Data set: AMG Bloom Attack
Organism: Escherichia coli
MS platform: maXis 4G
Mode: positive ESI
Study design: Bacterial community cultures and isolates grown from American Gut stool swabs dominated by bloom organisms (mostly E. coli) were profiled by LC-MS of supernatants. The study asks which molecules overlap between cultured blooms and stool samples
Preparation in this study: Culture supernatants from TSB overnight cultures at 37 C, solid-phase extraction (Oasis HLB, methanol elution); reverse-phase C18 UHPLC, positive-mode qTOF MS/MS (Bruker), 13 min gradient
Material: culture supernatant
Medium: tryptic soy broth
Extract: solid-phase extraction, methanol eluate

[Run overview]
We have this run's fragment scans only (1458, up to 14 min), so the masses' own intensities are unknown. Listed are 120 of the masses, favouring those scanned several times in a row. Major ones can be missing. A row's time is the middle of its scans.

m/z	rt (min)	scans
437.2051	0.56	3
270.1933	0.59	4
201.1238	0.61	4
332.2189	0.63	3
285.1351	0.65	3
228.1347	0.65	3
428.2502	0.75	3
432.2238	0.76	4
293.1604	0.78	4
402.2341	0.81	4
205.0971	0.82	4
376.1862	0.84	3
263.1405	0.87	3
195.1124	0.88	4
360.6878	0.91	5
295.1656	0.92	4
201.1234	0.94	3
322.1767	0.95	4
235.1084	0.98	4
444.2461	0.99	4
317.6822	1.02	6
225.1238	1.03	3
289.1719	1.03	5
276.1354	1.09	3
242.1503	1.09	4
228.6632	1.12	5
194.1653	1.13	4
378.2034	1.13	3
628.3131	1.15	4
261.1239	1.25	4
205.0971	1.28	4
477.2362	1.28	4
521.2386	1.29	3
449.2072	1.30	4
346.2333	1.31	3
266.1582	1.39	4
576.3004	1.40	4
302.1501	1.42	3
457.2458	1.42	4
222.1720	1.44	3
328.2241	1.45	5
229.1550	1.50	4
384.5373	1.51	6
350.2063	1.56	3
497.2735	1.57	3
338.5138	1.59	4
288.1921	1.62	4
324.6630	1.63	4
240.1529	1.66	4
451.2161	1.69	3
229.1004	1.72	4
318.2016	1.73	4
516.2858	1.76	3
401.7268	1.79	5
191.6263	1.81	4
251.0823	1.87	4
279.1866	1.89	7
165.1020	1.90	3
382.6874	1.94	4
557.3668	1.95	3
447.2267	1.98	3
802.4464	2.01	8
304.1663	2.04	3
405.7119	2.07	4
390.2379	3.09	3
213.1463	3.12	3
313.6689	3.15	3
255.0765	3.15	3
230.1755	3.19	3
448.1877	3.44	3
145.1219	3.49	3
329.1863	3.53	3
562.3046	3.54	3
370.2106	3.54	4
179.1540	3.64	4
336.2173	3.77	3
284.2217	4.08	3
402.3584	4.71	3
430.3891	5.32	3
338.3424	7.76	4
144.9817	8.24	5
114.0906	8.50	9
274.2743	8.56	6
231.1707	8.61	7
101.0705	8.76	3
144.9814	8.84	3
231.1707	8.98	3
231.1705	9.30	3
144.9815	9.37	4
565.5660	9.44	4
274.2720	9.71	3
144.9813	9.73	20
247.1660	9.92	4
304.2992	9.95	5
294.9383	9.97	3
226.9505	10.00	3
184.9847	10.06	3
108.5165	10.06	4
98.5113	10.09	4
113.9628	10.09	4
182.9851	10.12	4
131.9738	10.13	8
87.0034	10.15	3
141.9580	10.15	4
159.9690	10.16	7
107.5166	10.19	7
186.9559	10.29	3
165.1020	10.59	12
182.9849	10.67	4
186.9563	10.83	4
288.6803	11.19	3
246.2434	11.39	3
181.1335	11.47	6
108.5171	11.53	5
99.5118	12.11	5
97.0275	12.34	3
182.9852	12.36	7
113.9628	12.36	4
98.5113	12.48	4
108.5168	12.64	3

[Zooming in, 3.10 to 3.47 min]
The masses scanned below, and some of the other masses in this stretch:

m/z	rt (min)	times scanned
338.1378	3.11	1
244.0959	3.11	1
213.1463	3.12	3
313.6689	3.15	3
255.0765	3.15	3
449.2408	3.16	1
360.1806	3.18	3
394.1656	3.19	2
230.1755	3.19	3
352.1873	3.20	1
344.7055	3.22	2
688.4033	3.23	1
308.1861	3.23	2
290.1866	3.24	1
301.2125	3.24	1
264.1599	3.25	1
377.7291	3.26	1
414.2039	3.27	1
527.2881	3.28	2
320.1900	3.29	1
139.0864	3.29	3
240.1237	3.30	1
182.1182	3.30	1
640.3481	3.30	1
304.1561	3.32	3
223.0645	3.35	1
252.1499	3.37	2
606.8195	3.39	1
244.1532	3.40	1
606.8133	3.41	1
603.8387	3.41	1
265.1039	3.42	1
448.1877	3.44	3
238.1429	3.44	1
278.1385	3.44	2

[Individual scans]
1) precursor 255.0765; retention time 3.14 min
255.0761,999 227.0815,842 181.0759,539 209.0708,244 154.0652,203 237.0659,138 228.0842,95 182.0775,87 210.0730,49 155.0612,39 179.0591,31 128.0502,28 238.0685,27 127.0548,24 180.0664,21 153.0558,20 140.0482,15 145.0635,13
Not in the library, but it fragments like 11-Hydroxycanthin-6-one (O=c1cccc2c1c1cc[nH]c3ccc(=O)n2c31) offset by +18.0106 = +H2O. 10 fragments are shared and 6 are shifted. That gives C14H11N2O3+. Likely change: water added: a hydrated form, or a less dehydrated ion of the same compound. The formula is firmer than the structure.
Peaks:
  255.0761 C14H11N2O3+ (precursor)
  237.0659 C14H9N2O2+ loss of H2O
  227.0815 C13H11N2O2+ loss of CO
  209.0708 C13H9N2O+ loss of CH2O2
  181.0759 C12H9N2+ loss of C2H2O3
  179.0591 C12H7N2+ loss of C2H4O3
  154.0652 C11H8N+
  145.0635 C10H9O+
  140.0482 C10H6N+
  127.0548 C10H7+

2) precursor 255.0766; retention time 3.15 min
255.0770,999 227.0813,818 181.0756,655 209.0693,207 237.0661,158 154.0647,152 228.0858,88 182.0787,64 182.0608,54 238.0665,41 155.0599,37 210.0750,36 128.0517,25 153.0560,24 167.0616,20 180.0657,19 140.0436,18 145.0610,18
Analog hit: 11-Hydroxycanthin-6-one | O=c1cccc2c1c1cc[nH]c3ccc(=O)n2c31 | [M+H]+ | delta +18.0106 | +H2O. 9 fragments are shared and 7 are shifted. Ion formula C14H11N2O3+. The scaffold is a hypothesis.
Peaks:
  255.0770 C14H11N2O3+ (precursor)
  237.0661 C14H9N2O2+ loss of H2O
  227.0813 C13H11N2O2+ loss of CO
  209.0693 C13H9N2O+ loss of CH2O2
  181.0756 C12H9N2+ loss of C2H2O3
  155.0599 C10H7N2+
  154.0647 C11H8N+

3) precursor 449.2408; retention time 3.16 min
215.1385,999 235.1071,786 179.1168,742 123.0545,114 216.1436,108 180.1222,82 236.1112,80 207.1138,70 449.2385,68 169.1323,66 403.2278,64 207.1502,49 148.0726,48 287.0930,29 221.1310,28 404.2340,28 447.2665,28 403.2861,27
Ion C22H33N4O6+, likely [M+H]+ of C22H32N4O6; structure open. Estimated probability 0.79.
Peaks:
  449.2385 C22H33N4O6+ (precursor)
  235.1071 C12H15N2O3+
  215.1385 C10H19N2O3+
  179.1168 C10H15N2O+
  169.1323 C9H17N2O+
  123.0545 C6H7N2O+

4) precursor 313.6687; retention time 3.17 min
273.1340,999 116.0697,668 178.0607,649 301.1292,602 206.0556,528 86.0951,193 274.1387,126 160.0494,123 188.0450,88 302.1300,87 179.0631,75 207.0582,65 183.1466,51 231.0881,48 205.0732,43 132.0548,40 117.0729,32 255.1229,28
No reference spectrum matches. No confident formula. By mass alone: 86.0951 C5H12N+. Possible markers: 86.0951 (leucine or isoleucine immonium).

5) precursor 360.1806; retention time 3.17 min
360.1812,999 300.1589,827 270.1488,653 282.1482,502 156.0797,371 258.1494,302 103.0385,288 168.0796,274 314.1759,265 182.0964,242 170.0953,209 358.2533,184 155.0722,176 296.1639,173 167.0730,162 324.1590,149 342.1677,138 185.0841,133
Ion C20H26NO5+, likely [M+H]+ of C20H25NO5; structure open. Estimated probability 0.95.
Peaks:
  360.1812 C20H26NO5+ (precursor)
  342.1677 C20H24NO4+ loss of H2O
  324.1590 C20H22NO3+ loss of 2 H2O
  314.1759 C19H24NO3+ loss of CH2O2
  300.1589 C18H22NO3+ loss of C2H4O2
  296.1639 C19H22NO2+ loss of CH2O2 + H2O
  282.1482 C18H20NO2+ loss of C2H6O3
  270.1488 C17H20NO2+ loss of C3H6O3
  258.1494 C16H20NO2+
  182.0964 C13H12N+
  170.0953 C12H12N+
  168.0796 C12H10N+
  167.0730 C12H9N+•
  156.0797 C11H10N+
  155.0722 C11H9N+•
  103.0385 C4H7O3+

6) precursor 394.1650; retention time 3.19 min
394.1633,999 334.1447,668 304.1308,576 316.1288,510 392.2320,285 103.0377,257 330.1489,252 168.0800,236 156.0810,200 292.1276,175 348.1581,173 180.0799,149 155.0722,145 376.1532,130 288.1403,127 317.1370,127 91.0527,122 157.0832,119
Ion formula probably C23H24NO5+. Estimated probability 0.68.
Peaks:
  394.1633 C23H24NO5+ (precursor)
  376.1532 C23H22NO4+ loss of H2O
  348.1581 C22H22NO3+ loss of CH2O2
  334.1447 C21H20NO3+ loss of C2H4O2
  330.1489 C22H20NO2+ loss of CH2O2 + H2O
  317.1370 C18H21O5+ loss of C5H3N
  316.1288 C18H20O5+•
  304.1308 C20H18NO2+ loss of C3H6O3
  292.1276 C16H20O5+•
  180.0799 C13H10N+
  168.0800 C12H10N+
  156.0810 C11H10N+
  155.0722 C11H9N+•
  103.0377 C4H7O3+
  91.0527 C7H7+

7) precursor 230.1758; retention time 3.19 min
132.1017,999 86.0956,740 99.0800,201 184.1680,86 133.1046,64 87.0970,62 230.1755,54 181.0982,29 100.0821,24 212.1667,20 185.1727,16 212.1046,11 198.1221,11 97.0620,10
Ion C12H24NO3+, likely [M+H]+ of C12H23NO3; structure open. Estimated probability 1.00. Likely class: Carboxylic acids and derivatives.
Peaks:
  230.1755 C12H24NO3+ (precursor)
  184.1680 C11H22NO+ loss of CH2O2
  132.1017 C6H14NO2+ loss of C6H10O
  99.0800 C6H11O+
  86.0956 C5H12N+

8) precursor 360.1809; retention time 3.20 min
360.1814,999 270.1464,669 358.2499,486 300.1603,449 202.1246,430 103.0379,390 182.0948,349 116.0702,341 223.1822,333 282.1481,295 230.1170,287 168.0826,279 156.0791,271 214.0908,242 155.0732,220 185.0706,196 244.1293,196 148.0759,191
Composition C20H26NO5+; not identified further. Estimated probability 0.93.
Peaks:
  360.1814 C20H26NO5+ (precursor)
  282.1481 C18H20NO2+ loss of C2H6O3
  270.1464 C17H20NO2+ loss of C3H6O3
  230.1170 C14H16NO2+
  182.0948 C13H12N+
  156.0791 C11H10N+
  155.0732 C11H9N+•
  148.0759 C9H10NO+
  116.0702 C5H10NO2+
  103.0379 C4H7O3+

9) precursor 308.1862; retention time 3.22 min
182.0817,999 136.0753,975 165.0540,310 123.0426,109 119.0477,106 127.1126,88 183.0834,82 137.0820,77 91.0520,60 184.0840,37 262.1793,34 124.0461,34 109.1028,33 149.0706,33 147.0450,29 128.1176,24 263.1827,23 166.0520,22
Level 2: Tyr-C8:0 | C17H25NO4 | [M+H]+ | Oc1ccc(CC(NC(=O)CCCCCCC)C(=O)O)cc1. (Organic acids and derivatives / Carboxylic acids and derivatives).
Peaks:
  262.1793 C16H24NO2+ loss of CH2O2
  165.0540 C9H9O3+ from *C(Cc1ccc(O)cc1)C(=O)O
  136.0753 C8H10NO+ tyrosine immonium
  123.0426 C7H7O2+
  119.0477 C8H7O+

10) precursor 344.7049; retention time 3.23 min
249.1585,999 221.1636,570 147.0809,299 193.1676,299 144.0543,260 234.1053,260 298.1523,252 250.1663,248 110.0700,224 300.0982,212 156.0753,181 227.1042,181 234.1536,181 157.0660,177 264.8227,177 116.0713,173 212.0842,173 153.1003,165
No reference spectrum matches. No confident formula.

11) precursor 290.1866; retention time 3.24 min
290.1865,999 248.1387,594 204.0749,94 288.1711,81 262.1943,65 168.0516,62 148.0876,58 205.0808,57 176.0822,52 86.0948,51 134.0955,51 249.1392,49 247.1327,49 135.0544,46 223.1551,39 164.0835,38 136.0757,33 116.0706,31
Ion C16H24N3O2+, likely [M+H]+ of C16H23N3O2; structure open. Estimated probability 0.70.
Peaks:
  290.1865 C16H24N3O2+ (precursor)
  248.1387 C13H18N3O2+ loss of C3H6
  204.0749 C10H10N3O2+ loss of C6H14
  136.0757 C8H10NO+
  135.0544 C7H7N2O+
  134.0955 C9H12N+
  116.0706 C5H10NO2+
  86.0948 C5H12N+

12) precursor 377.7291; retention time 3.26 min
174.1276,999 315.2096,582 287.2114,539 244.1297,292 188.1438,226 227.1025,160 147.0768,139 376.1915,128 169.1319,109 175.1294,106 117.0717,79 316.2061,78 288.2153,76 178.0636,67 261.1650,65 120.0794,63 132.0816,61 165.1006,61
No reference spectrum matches. No confident formula. By mass alone: 174.1276 C12H16N+.

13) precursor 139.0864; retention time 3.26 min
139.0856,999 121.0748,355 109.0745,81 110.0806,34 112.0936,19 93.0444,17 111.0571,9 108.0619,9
Ion C7H11N2O+, likely [M+H]+ of C7H10N2O; structure open. Estimated probability 0.91.
Possible structures for C7H10N2O [M+H]+ (probability):
  2-(3-methylpyrazin-2-yl)ethanol, Cc1nccnc1CCO, p=0.23
  2-(6-methylpyrazin-2-yl)ethanol, Cc1cncc(CCO)n1, p=0.21
  2-(5-methylpyrazin-2-yl)ethanol, Cc1cnc(CCO)cn1, p=0.05
  3-(2-methyl-1H-imidazol-5-yl)prop-2-en-1-ol, Cc1ncc(C=CCO)[nH]1, p=0.03
  not listed, p=0.48
Peaks:
  139.0856 C7H11N2O+ (precursor)
  121.0748 C7H9N2+ loss of H2O
  109.0745 C6H9N2+ loss of CH2O
  93.0444 C5H5N2+ loss of C2H6O

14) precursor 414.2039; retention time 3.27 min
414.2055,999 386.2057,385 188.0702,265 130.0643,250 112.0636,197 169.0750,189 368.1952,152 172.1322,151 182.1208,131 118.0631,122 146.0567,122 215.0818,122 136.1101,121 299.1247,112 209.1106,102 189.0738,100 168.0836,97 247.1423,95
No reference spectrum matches. No confident formula. Losses from the precursor: CO to 386.2057, CH2O2 to 368.1952. By mass alone: 130.0643 C9H8N+. Possible markers: 130.0643 (indole methylene).

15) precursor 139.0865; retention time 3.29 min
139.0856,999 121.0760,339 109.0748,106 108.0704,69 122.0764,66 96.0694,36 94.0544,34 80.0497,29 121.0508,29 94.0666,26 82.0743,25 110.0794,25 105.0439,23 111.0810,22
Ion C7H11N2O+, likely [M+H]+ of C7H10N2O; structure open. Estimated probability 0.91.
Possible structures for C7H10N2O [M+H]+ (probability):
  2-(3-methylpyrazin-2-yl)ethanol, Cc1nccnc1CCO, p=0.23
  2-(6-methylpyrazin-2-yl)ethanol, Cc1cncc(CCO)n1, p=0.21
  2-(5-methylpyrazin-2-yl)ethanol, Cc1cnc(CCO)cn1, p=0.05
  3-(2-methyl-1H-imidazol-5-yl)prop-2-en-1-ol, Cc1ncc(C=CCO)[nH]1, p=0.03
  not listed, p=0.48
Peaks:
  139.0856 C7H11N2O+ (precursor)
  121.0760 C7H9N2+ loss of H2O
  109.0748 C6H9N2+ loss of CH2O
  105.0439 C6H5N2+
  80.0497 C5H6N+ loss of C2H5NO

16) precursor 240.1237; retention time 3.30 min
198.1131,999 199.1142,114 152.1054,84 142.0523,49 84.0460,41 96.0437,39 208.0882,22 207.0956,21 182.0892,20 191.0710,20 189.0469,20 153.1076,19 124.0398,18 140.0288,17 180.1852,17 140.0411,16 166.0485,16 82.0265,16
Ion formula probably C12H18NO4+. This scan alone may not settle the call.

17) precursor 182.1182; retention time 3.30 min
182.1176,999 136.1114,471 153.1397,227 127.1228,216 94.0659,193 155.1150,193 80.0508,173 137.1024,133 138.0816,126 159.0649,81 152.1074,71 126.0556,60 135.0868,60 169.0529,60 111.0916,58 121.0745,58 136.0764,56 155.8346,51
Ion C10H16NO2+, likely [M+H]+ of C10H15NO2; structure open.

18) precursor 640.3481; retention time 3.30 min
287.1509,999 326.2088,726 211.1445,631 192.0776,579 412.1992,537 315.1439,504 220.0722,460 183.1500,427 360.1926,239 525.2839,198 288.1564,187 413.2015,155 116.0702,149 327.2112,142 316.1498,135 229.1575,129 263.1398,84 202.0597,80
Ion C32H46N7O7+, likely [M+H]+ of C32H45N7O7; structure open. Estimated probability 0.80. Likely class: Carboxylic acids and derivatives.
Peaks:
  229.1575 C16H21O+
  211.1445 C11H19N2O2+
  202.0597 C10H8N3O2+
  192.0776 C11H12O3+•
  116.0702 C5H10NO2+

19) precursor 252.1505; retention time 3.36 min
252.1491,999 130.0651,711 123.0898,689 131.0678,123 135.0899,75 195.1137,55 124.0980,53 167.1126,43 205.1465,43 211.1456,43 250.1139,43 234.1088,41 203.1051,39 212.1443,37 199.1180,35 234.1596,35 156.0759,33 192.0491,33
Ion formula probably C16H18N3+. This scan alone may not settle the call.

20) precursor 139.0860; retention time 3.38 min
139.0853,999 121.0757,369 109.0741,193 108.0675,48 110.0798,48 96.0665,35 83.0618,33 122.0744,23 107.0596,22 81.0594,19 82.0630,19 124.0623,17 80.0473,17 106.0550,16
Ion C7H11N2O+, likely [M+H]+ of C7H10N2O; structure open. This scan alone may not settle the call. Estimated probability 0.92.
Possible structures for C7H10N2O [M+H]+ (probability):
  2-(3-methylpyrazin-2-yl)ethanol, Cc1nccnc1CCO, p=0.14
  not listed, p=0.86
Peaks:
  139.0853 C7H11N2O+ (precursor)
  121.0757 C7H9N2+ loss of H2O
  108.0675 C6H8N2+•
  107.0596 C6H7N2+ loss of CH4O

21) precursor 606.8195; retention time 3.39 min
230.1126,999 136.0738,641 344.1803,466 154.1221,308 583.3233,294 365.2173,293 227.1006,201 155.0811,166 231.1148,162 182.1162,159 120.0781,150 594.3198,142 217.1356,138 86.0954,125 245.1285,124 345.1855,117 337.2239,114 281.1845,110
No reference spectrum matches. No confident formula. By mass alone: 86.0954 C5H12N+.

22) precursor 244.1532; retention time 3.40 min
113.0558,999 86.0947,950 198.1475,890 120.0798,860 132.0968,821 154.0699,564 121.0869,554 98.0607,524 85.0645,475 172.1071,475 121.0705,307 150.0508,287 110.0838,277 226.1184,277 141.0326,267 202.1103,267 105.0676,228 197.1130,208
Ion formula probably C12H22NO4+. Much of the strong signal is not assigned to this ion.

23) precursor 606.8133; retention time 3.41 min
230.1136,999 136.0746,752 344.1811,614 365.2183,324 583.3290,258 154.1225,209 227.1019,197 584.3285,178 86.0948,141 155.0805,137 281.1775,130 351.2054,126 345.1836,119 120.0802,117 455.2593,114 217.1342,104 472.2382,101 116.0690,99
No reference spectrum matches. No confident formula. By mass alone: 154.1225 C9H16NO+, 120.0802 C8H10N+, 116.0690 C5H10NO2+.

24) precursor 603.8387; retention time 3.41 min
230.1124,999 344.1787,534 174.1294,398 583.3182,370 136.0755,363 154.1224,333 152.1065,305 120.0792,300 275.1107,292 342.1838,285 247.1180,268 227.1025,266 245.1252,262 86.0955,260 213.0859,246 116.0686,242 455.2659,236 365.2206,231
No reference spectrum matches. No confident formula. By mass alone: 154.1224 C9H16NO+, 86.0955 C5H12N+. Possible markers: 86.0955 (leucine or isoleucine immonium).

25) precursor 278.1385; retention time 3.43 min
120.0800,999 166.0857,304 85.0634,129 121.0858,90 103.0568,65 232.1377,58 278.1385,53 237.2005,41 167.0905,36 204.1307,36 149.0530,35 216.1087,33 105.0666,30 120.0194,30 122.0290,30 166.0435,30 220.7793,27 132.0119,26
Ion C15H20NO4+, likely [M+H]+ of C15H19NO4; structure open. This scan alone may not settle the call. Estimated probability 0.76.
Peaks:
  278.1385 C15H20NO4+ (precursor)
  166.0857 C9H12NO2+
  120.0800 C8H10N+
  85.0634 C5H9O+

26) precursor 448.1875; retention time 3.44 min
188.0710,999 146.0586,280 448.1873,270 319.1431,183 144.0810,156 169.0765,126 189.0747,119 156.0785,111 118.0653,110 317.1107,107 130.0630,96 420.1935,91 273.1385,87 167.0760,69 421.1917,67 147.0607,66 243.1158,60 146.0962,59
Ion formula probably C25H26N3O5+. This scan alone may not settle the call. Estimated probability 0.80.
Peaks:
  448.1873 C25H26N3O5+ (precursor)
  319.1431 C20H19N2O2+
  317.1107 C16H17N2O5+
  273.1385 C19H17N2+
  243.1158 C19H15+
  188.0710 C11H10NO2+
  169.0765 C11H9N2+
  146.0962 C10H12N+
  146.0586 C9H8NO+
  144.0810 C10H10N+
  118.0653 C8H8N+

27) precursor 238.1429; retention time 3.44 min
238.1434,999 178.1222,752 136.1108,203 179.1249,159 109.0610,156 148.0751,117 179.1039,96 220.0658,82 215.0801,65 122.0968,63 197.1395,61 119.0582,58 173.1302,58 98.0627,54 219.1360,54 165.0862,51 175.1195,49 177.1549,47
Ion C13H20NO3+, likely [M+H]+ of C13H19NO3; structure open. This scan alone may not settle the call. Estimated probability 0.79.
Peaks:
  238.1434 C13H20NO3+ (precursor)
  178.1222 C11H16NO+ loss of C2H4O2
  148.0751 C9H10NO+ loss of C4H10O2
  136.1108 C9H14N+
  122.0968 C8H12N+

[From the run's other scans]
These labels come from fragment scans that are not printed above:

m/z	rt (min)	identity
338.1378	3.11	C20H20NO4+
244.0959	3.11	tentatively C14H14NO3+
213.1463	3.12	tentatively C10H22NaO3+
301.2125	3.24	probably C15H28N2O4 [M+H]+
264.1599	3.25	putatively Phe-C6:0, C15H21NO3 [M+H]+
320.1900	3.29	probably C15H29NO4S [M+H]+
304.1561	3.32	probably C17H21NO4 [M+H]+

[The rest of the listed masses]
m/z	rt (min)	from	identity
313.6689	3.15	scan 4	not assigned
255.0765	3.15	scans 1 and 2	C14H11N2O3+
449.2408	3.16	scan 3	probably C22H32N4O6 [M+H]+
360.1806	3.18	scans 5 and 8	probably C20H25NO5 [M+H]+
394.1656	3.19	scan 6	tentatively C23H24NO5+
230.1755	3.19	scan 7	probably C12H23NO3 [M+H]+
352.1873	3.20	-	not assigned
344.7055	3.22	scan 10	not assigned
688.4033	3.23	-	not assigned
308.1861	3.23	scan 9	putatively Tyr-C8:0, C17H25NO4 [M+H]+
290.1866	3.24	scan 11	probably C16H23N3O2 [M+H]+
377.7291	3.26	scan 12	not assigned
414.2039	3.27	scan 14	not assigned
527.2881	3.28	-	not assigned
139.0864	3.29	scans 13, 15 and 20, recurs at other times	probably C7H10N2O [M+H]+ (perhaps background, or a peak's tail)
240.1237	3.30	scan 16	tentatively C12H18NO4+
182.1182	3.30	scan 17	probably C10H15NO2 [M+H]+
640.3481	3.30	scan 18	probably C32H45N7O7 [M+H]+
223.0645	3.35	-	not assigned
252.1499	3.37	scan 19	tentatively C16H18N3+
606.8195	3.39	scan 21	not assigned
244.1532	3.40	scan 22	tentatively C12H22NO4+ (the spectrum may be mixed)
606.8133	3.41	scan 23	not assigned
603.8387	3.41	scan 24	not assigned
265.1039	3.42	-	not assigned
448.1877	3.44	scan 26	tentatively C25H26N3O5+
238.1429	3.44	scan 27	probably C13H19NO3 [M+H]+
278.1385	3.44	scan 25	probably C15H19NO4 [M+H]+